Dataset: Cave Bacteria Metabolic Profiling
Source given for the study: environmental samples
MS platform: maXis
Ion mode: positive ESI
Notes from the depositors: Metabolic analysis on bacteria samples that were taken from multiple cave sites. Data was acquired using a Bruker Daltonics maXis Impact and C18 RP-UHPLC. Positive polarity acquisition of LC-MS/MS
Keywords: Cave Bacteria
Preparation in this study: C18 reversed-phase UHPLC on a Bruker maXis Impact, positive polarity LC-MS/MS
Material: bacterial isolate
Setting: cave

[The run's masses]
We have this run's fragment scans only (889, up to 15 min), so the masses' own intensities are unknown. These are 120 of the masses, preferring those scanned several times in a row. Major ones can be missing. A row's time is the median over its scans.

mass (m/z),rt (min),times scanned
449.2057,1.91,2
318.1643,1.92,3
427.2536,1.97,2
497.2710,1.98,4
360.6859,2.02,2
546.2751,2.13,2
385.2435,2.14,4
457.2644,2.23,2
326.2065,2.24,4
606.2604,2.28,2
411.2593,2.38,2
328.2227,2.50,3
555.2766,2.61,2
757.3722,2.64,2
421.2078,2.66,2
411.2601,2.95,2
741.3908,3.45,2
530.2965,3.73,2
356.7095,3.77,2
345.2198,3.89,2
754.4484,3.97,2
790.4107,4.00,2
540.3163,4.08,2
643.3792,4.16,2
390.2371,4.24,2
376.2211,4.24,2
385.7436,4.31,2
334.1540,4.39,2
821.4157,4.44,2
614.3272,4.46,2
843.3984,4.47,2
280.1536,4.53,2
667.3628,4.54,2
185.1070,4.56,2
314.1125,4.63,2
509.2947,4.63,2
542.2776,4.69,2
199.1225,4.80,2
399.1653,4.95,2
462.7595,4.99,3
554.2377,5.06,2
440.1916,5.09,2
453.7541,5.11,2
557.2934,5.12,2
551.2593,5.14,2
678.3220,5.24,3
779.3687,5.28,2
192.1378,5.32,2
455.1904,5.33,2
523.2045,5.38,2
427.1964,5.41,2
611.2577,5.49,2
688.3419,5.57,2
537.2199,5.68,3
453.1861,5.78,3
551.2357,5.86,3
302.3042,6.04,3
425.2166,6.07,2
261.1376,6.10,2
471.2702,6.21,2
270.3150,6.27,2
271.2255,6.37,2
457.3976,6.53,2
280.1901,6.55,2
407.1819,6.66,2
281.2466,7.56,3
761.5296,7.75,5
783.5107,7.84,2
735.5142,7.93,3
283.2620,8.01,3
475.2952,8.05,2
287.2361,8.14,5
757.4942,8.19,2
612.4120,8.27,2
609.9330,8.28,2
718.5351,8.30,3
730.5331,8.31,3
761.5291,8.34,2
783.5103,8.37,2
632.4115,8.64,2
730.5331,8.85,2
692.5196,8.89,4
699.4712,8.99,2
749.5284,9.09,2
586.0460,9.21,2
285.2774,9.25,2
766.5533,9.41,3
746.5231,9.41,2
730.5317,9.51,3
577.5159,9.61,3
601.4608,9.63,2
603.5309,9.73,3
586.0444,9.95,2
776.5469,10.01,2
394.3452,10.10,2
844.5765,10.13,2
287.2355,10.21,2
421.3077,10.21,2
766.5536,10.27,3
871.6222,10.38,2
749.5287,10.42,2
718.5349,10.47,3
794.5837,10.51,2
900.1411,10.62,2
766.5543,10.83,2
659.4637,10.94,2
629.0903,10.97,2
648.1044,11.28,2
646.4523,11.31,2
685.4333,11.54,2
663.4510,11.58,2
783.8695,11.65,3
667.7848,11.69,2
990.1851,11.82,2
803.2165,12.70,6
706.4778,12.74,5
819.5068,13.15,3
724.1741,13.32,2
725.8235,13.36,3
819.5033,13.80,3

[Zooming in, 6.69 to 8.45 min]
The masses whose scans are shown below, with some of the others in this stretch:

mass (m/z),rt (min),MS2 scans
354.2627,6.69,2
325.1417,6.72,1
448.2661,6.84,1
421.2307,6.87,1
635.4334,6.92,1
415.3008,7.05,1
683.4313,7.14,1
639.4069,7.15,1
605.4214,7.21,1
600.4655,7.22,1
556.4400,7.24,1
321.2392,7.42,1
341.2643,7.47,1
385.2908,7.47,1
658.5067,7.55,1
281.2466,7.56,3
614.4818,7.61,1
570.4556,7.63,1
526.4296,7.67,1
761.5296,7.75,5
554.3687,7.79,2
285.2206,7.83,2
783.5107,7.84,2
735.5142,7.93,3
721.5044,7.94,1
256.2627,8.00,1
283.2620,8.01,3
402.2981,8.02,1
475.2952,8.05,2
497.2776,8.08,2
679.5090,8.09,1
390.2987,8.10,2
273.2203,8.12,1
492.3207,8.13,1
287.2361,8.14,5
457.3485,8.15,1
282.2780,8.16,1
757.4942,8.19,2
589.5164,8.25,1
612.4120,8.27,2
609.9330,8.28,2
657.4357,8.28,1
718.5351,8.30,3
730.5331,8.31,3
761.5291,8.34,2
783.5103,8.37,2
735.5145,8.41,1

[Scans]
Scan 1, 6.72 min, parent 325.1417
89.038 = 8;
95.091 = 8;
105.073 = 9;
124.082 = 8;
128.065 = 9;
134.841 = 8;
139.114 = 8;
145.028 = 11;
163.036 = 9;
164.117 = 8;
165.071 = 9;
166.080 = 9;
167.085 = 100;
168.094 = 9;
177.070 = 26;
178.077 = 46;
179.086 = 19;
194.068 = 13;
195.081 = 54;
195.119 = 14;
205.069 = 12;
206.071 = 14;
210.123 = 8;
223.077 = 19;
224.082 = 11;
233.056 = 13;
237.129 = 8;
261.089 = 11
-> Best ion formula, uncertain: C20H21O4+. Estimated probability 0.54.
Peak formulas, by exact mass:
- 89.038 C7H5+
- 145.028 C9H5O2+
- 165.071 C13H9+
- 167.085 C13H11+
- 177.070 C14H9+
- 179.086 C14H11+
- 195.081 C14H11O+
- 195.119 C15H15+
- 223.077 C15H11O2+
- 237.129 C17H17O+ loss of C3H4O3
- 261.089 C18H13O2+

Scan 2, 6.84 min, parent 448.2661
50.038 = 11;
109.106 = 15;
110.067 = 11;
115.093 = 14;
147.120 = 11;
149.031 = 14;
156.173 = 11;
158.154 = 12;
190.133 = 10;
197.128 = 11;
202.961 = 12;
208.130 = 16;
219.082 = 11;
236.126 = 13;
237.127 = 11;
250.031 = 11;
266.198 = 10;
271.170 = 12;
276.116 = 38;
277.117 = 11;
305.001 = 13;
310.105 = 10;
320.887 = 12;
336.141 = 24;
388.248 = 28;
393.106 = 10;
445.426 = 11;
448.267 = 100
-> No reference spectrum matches. No formula scored well. Losses from the precursor: C2H4O2 to 388.248. Low-mass fragments fit 156.173 C10H22N+.

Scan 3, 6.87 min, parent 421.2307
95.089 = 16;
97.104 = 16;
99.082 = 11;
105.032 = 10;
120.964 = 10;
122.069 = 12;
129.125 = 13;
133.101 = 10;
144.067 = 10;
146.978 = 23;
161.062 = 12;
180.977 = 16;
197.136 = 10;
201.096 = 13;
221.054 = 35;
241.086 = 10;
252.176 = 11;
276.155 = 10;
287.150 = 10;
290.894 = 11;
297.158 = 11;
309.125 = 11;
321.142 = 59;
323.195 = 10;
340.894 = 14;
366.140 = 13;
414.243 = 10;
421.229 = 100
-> [M+Na]+ of C18H39O7P; best candidate, uncertain: Tri(butoxyethyl)phosphate, CCCCOCCOP(=O)(OCCOCCCC)OCCOCCCC.

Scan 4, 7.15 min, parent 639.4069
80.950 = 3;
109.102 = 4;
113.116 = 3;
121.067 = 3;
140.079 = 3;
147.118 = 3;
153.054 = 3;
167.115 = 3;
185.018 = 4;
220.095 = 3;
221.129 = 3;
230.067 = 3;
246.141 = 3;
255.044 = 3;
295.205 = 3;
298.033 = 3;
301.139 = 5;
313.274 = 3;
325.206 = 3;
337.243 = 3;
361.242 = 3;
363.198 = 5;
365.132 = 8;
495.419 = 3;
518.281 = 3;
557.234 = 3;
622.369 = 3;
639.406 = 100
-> Best ion formula, uncertain: C33H60NaO10+. Another ion of the same compound would help confirm this.

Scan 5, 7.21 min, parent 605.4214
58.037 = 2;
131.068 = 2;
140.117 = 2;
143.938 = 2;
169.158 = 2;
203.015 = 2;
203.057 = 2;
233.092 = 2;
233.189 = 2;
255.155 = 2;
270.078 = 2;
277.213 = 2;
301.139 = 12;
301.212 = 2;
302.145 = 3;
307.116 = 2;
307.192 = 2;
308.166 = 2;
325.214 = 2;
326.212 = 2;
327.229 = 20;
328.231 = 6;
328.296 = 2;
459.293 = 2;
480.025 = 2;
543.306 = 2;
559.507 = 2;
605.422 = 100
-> Tentatively Polidocanol, CCCCCCCCCCCCOCCOCCOCCOCCOCCOCCOCCOCCOCCO or a related isomer (C30H62O10, [M+Na]+). Another ion of the same compound would help confirm this. Estimated probability 0.58.
Peak formulas, by exact mass:
- 169.158 C11H21O+
- 203.057 C8H11O6+
- 255.155 C12H24NaO4+
- 307.192 C18H27O4+
- 459.293 C22H44NaO8+
- 605.422 precursor

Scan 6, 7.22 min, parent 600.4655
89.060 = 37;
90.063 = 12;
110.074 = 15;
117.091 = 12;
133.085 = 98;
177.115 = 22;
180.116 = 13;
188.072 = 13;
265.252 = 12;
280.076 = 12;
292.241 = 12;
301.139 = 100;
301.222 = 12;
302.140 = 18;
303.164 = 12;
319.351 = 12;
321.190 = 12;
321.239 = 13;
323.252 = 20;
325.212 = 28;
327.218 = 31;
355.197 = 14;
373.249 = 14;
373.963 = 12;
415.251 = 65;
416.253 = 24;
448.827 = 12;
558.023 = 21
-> Comes out with scan 5, and the two masses fit one molecule, C30H62O10, as [M+Na]+ there and [M+NH4]+ here. That would make the ion C30H66NO10+.
Peak formulas, by exact mass:
- 89.060 C4H9O2+
- 117.091 C6H13O2+
- 133.085 C6H13O3+
- 188.072 C11H10NO2+
- 265.252 C18H33O+
- 321.190 C15H29O7+
- 327.218 C18H31O5+
- 415.251 C18H39O10+

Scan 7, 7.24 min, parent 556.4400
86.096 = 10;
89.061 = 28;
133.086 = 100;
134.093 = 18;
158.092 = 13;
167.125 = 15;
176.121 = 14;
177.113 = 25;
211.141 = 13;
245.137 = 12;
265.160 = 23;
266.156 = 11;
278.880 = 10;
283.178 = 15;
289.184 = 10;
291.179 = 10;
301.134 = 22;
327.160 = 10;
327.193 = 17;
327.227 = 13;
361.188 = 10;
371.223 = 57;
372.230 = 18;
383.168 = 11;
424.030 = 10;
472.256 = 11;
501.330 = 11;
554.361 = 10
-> Ion C28H62NO9+, likely [M+NH4]+ of C28H58O9; structure open. Estimated probability 0.90.
Ranked candidates for C28H58O9 [M+NH4]+:
- Octaethylene glycol monododecyl ether, CCCCCCCCCCCCOCCOCCOCCOCCOCCOCCOCCOCCO (0.50)
- something else (0.50)
Peak formulas, by exact mass:
- 89.061 C4H9O2+
- 133.086 C6H13O3+
- 177.113 C8H17O4+
- 245.137 C12H21O5+
- 291.179 C14H27O6+

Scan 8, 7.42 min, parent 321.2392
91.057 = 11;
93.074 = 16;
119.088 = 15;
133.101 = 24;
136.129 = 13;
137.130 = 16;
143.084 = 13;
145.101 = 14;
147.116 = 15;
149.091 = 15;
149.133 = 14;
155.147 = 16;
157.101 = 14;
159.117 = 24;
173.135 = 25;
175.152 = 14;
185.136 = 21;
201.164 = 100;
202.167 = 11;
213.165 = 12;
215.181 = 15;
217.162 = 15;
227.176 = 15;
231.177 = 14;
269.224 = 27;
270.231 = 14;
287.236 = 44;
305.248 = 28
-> Best ion formula, uncertain: C20H33O3+. A better scan would help confirm this.

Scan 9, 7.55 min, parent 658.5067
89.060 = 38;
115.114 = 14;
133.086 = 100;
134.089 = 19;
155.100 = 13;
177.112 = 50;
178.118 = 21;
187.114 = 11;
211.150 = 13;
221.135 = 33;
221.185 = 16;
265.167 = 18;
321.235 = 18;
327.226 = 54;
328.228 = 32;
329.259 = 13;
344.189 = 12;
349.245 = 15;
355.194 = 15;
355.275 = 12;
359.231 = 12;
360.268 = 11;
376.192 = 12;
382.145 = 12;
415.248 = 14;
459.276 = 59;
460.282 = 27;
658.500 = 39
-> Best ion formula, uncertain: C33H72NO11+. A better scan would help confirm this. Estimated probability 0.74.
Peak formulas, by exact mass:
- 89.060 C4H9O2+
- 133.086 C6H13O3+
- 177.112 C8H17O4+
- 187.114 C13H15O+
- 211.150 C16H19+
- 221.135 C17H17+
- 265.167 C12H25O6+
- 328.228 C21H30NO2+
- 360.268 C26H34N+
- 459.276 C20H43O11+

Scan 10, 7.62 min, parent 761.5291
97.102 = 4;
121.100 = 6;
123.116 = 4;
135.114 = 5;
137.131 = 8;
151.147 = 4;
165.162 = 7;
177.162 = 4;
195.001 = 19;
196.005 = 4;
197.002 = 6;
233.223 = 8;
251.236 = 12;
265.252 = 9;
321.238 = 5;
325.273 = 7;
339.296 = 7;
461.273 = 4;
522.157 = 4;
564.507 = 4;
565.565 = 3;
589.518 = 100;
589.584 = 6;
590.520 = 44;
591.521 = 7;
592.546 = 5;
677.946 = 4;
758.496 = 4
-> Ion C41H78O10P+, likely [M+H]+ of C41H77O10P; structure open. Estimated probability 0.95. Likely class: Glycerophospholipids.
Peak formulas, by exact mass:
- 97.102 C7H13+
- 121.100 C9H13+
- 151.147 C11H19+
- 177.162 C13H21+
- 197.002 C8H6O4P+
- 251.236 C17H31O+
- 265.252 C18H33O+
- 325.273 C20H37O3+

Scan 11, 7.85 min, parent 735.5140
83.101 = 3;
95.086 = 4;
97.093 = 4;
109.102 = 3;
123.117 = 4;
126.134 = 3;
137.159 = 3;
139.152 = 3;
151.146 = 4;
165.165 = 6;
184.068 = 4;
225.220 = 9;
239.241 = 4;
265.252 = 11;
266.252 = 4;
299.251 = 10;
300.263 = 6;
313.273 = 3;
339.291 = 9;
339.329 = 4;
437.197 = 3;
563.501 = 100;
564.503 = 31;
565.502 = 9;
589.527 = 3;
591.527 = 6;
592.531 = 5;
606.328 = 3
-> Ion C39H76O10P+, likely [M+H]+ of C39H75O10P; structure open. Estimated probability 0.95.
Peak formulas, by exact mass:
- 165.165 C12H21+
- 225.220 C15H29O+
- 265.252 C18H33O+
- 339.291 C21H39O3+
- 565.502 C32H70O5P+

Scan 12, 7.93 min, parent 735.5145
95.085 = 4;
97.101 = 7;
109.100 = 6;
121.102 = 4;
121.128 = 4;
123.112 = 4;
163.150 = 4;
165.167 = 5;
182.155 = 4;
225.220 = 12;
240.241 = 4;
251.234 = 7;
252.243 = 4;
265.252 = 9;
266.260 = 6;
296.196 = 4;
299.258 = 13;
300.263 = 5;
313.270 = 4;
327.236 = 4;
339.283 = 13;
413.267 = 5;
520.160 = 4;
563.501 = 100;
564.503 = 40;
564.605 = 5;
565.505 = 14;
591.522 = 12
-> Ion C39H76O10P+, likely [M+H]+ of C39H75O10P; structure open. Estimated probability 0.93.
Peak formulas, by exact mass:
- 95.085 C7H11+
- 97.101 C7H13+
- 109.100 C8H13+
- 225.220 C15H29O+
- 251.234 C17H31O+
- 265.252 C18H33O+
- 299.258 C18H35O3+
- 313.270 C19H37O3+
- 327.236 C22H31O2+
- 413.267 C19H42O7P+

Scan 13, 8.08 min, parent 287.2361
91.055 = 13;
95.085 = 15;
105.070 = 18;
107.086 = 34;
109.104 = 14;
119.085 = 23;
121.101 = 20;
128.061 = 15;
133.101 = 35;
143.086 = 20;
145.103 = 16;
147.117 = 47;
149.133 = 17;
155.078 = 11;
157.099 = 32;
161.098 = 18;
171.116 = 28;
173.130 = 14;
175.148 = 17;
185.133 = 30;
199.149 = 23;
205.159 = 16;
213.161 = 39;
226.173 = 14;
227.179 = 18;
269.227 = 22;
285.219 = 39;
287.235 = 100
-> The ion is C20H31O+. Estimated probability 1.00.
Peak formulas, by exact mass:
- 91.055 C7H7+
- 95.085 C7H11+
- 105.070 C8H9+
- 107.086 C8H11+
- 119.085 C9H11+
- 121.101 C9H13+
- 133.101 C10H13+
- 143.086 C11H11+
- 145.103 C11H13+
- 147.117 C11H15+
- 149.133 C11H17+
- 161.098 C11H13O+
- 171.116 C13H15+
- 175.148 C13H19+
- 185.133 C14H17+
- 199.149 C15H19+ loss of C5H12O
- 205.159 C14H21O+ loss of C6H10
- 227.179 C17H23+ loss of C3H8O
- 269.227 C20H29+ loss of H2O
- 287.235 precursor

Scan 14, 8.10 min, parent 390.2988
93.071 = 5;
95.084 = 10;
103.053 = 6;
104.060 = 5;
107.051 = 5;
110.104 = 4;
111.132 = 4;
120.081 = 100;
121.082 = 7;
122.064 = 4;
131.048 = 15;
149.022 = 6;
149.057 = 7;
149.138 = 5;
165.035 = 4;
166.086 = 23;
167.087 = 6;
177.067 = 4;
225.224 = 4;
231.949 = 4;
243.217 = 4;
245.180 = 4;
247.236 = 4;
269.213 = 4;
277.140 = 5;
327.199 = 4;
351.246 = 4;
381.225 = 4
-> C24H39NO3, [M+H]+: Phe-C15:0 or an isomer (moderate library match). C(CC)CCCCCCCCCCCC(=O)NC(Cc1ccccc1)C(=O)O Chain, branch and double-bond positions are not determined.
Peak formulas, by exact mass:
- 95.084 C7H11+
- 103.053 C8H7+
- 107.051 C7H7O+
- 120.081 C8H10N+
- 131.048 C9H7O+
- 166.086 C9H12NO2+

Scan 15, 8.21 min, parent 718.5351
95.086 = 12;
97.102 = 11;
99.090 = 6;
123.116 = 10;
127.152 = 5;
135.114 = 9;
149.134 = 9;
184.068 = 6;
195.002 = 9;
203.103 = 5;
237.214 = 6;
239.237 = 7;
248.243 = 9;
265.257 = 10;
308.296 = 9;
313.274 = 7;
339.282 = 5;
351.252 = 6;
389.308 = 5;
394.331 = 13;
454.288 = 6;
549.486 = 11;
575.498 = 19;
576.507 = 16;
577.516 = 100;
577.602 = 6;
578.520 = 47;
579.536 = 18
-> The ion is C39H77NO8P+. Estimated probability 0.99. Likely class: Glycerophospholipids.
Peak formulas, by exact mass:
- 95.086 C7H11+
- 97.102 C7H13+
- 123.116 C9H15+
- 149.134 C11H17+
- 239.237 C16H31O+
- 308.296 C20H38NO+
- 313.274 C19H37O3+
- 351.252 C21H35O4+
- 394.331 C24H44NO3+
- 454.288 C21H45NO7P+
- 576.507 C33H71NO4P+
- 577.516 C37H69O4+
- 579.536 C37H71O4+

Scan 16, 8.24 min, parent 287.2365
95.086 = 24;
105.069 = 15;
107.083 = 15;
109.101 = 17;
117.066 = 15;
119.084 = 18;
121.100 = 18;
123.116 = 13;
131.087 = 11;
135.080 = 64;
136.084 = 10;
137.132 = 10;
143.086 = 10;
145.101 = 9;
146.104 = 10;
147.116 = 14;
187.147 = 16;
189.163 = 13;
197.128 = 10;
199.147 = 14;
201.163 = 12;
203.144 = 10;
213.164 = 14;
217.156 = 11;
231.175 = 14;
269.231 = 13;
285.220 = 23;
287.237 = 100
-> The ion is C20H31O+. Estimated probability 0.99.
Peak formulas, by exact mass:
- 95.086 C7H11+
- 105.069 C8H9+
- 109.101 C8H13+
- 119.084 C9H11+
- 121.100 C9H13+
- 123.116 C9H15+
- 131.087 C10H11+
- 135.080 C9H11O+
- 137.132 C10H17+
- 143.086 C11H11+
- 145.101 C11H13+
- 147.116 C11H15+
- 187.147 C14H19+
- 189.163 C14H21+ loss of C6H10O
- 199.147 C15H19+ loss of C5H12O
- 201.163 C15H21+ loss of C5H10O
- 203.144 C14H19O+ loss of C6H12
- 213.164 C16H21+ loss of C4H10O
- 231.175 C16H23O+ loss of C4H8
- 287.237 precursor

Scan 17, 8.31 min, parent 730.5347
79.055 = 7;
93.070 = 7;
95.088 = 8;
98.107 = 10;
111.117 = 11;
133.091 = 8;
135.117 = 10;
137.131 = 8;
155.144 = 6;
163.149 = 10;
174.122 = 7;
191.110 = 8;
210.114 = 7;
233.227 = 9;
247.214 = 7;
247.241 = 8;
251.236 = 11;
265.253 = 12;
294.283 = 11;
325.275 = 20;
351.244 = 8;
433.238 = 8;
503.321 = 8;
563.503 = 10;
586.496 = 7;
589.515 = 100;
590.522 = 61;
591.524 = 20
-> Lipid: PE 35:2 (C40H76NO8P, [M+H]+).
Peak formulas, by exact mass:
- 79.055 C6H7+
- 93.070 C7H9+
- 111.117 C8H15+
- 135.117 C10H15+
- 137.131 C10H17+
- 155.144 C10H19O+
- 163.149 C12H19+
- 210.114 C11H16NO3+
- 233.227 C17H29+
- 247.241 C18H31+
- 251.236 C17H31O+
- 265.253 C18H33O+
- 325.275 C20H37O3+
- 433.238 C21H38O7P+
- 563.503 C36H67O4+
- 586.496 C34H69NO4P+
- 590.522 C34H73NO4P+

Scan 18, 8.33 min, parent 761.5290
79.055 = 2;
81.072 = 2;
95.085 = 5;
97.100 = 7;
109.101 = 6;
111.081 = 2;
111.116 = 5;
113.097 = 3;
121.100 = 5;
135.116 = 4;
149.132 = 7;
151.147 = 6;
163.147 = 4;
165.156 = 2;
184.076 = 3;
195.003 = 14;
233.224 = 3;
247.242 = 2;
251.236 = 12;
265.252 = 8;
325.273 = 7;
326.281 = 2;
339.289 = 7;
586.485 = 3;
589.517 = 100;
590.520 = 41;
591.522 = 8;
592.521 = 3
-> Ion C41H78O10P+, likely [M+H]+ of C41H77O10P; structure open. Estimated probability 0.98.
Peak formulas, by exact mass:
- 95.085 C7H11+
- 97.100 C7H13+
- 109.101 C8H13+
- 111.116 C8H15+
- 121.100 C9H13+
- 135.116 C10H15+
- 149.132 C11H17+
- 151.147 C11H19+
- 163.147 C12H19+
- 251.236 C17H31O+
- 265.252 C18H33O+
- 325.273 C20H37O3+
- 339.289 C21H39O3+

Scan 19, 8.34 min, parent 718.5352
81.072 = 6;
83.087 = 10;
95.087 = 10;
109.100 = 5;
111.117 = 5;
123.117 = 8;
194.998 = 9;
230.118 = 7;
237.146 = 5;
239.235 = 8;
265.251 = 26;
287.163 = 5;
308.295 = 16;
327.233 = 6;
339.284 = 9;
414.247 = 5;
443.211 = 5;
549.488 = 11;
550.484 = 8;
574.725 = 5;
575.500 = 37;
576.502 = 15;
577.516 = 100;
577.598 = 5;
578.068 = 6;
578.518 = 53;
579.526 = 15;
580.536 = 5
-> Fragments are those of a phosphatidylethanolamine. Mass fits PE 34:1, C39H76NO8P, as [M+H]+.
Peak formulas, by exact mass:
- 81.072 C6H9+
- 83.087 C6H11+
- 95.087 C7H11+
- 109.100 C8H13+
- 111.117 C8H15+
- 123.117 C9H15+
- 230.118 C14H16NO2+
- 239.235 C16H31O+
- 265.251 C18H33O+
- 308.295 C20H38NO+
- 549.488 C35H65O4+
- 550.484 C34H64NO4+
- 577.516 C37H69O4+
- 578.518 C36H68NO4+

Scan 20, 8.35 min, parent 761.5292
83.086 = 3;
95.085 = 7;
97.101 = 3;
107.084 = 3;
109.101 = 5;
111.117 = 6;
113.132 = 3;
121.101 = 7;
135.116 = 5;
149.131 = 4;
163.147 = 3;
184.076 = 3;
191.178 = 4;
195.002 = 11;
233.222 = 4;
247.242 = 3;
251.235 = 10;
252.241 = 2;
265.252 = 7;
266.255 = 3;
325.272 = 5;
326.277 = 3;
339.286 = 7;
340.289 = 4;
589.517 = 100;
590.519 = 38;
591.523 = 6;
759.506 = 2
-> Ion C41H78O10P+, likely [M+H]+ of C41H77O10P; structure open. Estimated probability 0.97.
Peak formulas, by exact mass:
- 95.085 C7H11+
- 109.101 C8H13+
- 111.117 C8H15+
- 121.101 C9H13+
- 135.116 C10H15+
- 149.131 C11H17+
- 251.235 C17H31O+
- 265.252 C18H33O+
- 325.272 C20H37O3+
- 339.286 C21H39O3+

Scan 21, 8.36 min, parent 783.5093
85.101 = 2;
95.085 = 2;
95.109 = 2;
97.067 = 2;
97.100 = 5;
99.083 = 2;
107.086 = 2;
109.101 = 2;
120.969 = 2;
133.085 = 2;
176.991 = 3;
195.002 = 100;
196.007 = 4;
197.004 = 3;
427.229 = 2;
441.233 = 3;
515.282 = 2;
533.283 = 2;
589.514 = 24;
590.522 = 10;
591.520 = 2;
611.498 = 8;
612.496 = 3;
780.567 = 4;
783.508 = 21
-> Elutes with scan 18, and the two masses fit one molecule, C41H77O10P, as [M+H]+ there and [M+Na]+ here. So this ion is probably C41H77NaO10P+.
Peak formulas, by exact mass:
- 97.100 C7H13+
- 195.002 C3H9NaO6P+

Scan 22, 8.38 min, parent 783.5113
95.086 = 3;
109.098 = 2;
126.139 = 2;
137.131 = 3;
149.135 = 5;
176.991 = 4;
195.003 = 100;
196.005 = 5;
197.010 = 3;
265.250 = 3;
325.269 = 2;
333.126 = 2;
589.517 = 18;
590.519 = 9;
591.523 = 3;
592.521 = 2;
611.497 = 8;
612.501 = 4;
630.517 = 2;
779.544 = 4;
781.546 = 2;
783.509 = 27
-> Comes out with scan 18, and the two masses fit one molecule, C41H77O10P, as [M+H]+ there and [M+Na]+ here. That would make the ion C41H77NaO10P+.
Peak formulas, by exact mass:
- 195.003 C3H9NaO6P+
- 783.509 precursor

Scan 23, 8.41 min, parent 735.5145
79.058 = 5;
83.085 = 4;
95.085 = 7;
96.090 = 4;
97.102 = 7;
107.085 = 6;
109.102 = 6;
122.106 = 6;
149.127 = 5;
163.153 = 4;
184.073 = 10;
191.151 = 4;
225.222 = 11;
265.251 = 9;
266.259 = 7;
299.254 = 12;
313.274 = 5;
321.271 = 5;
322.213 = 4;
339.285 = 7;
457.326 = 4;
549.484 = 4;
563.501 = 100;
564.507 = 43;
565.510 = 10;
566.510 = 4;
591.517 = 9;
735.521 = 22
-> Ion C39H76O10P+, likely [M+H]+ of C39H75O10P; structure open. Estimated probability 0.94.
Peak formulas, by exact mass:
- 95.085 C7H11+
- 97.102 C7H13+
- 107.085 C8H11+
- 109.102 C8H13+
- 225.222 C15H29O+
- 265.251 C18H33O+
- 313.274 C19H37O3+
- 735.521 precursor

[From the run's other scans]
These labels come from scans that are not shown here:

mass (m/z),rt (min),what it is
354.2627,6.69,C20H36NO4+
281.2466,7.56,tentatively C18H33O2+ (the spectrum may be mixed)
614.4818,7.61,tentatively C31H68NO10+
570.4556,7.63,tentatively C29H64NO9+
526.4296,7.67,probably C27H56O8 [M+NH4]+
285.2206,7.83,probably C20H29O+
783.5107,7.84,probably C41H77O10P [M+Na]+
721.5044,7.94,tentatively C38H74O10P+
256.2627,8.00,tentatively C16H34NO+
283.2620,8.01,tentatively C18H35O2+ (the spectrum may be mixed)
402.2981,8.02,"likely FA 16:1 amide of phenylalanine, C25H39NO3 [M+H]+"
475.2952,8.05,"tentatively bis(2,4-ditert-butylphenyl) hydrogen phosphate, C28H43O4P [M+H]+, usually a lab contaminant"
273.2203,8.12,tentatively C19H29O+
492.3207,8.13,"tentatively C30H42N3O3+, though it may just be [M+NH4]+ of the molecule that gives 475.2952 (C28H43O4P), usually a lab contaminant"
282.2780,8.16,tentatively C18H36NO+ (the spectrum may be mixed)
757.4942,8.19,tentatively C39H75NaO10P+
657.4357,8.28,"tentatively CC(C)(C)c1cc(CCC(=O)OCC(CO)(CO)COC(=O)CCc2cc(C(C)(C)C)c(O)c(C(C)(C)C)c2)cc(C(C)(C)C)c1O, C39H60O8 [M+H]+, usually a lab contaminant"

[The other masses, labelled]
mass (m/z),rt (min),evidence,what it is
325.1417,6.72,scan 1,tentatively C20H21O4+
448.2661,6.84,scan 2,unknown
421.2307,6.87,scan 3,"tentatively Tri(butoxyethyl)phosphate, C18H39O7P [M+Na]+, usually a lab contaminant"
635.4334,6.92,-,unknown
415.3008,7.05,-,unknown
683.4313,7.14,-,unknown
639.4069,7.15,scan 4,tentatively C33H60NaO10+
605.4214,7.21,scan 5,"tentatively Polidocanol or an isomer, C30H62O10 [M+Na]+, usually a lab contaminant"
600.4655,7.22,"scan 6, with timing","probably [M+NH4]+ of the molecule that gives 605.4214 (tentatively Polidocanol or an isomer), usually a lab contaminant"
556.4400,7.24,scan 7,probably C28H58O9 [M+NH4]+
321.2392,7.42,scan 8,tentatively C20H33O3+
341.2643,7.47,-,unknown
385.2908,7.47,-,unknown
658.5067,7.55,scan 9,tentatively C33H72NO11+
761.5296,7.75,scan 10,probably C41H77O10P [M+H]+
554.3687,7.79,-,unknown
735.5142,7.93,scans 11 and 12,probably C39H75O10P [M+H]+
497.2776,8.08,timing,"probably [M+Na]+ of the molecule that gives 475.2952 (C28H43O4P), usually a lab contaminant"
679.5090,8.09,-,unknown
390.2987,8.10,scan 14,"tentatively Phe-C15:0 or an isomer, C24H39NO3 [M+H]+"
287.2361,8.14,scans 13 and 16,C20H31O+
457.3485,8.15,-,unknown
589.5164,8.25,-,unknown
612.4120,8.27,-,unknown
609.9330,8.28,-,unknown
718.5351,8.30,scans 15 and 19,"PE 34:1, C39H76NO8P [M+H]+"
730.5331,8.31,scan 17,"PE 35:2, C40H76NO8P [M+H]+"
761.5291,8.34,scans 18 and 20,probably C41H77O10P [M+H]+
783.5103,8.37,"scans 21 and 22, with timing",probably [M+Na]+ of the molecule that gives 761.5291 (C41H77O10P)
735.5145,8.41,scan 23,probably C39H75O10P [M+H]+

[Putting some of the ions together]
- At 7.21 min, 2 masses probably come from one molecule, tentatively Polidocanol or an isomer (C30H62O10), usually a lab contaminant: 605.4214 [M+Na]+ and 600.4655 [M+NH4]+.
- At 8.05 min, 2 masses probably come from one molecule, tentatively bis(2,4-ditert-butylphenyl) hydrogen phosphate (C28H43O4P), usually a lab contaminant: 475.2952 [M+H]+ and 497.2776 [M+Na]+.
- At 8.34 min, 2 masses probably come from one molecule, C41H77O10P: 761.5291 [M+H]+ and 783.5103 [M+Na]+.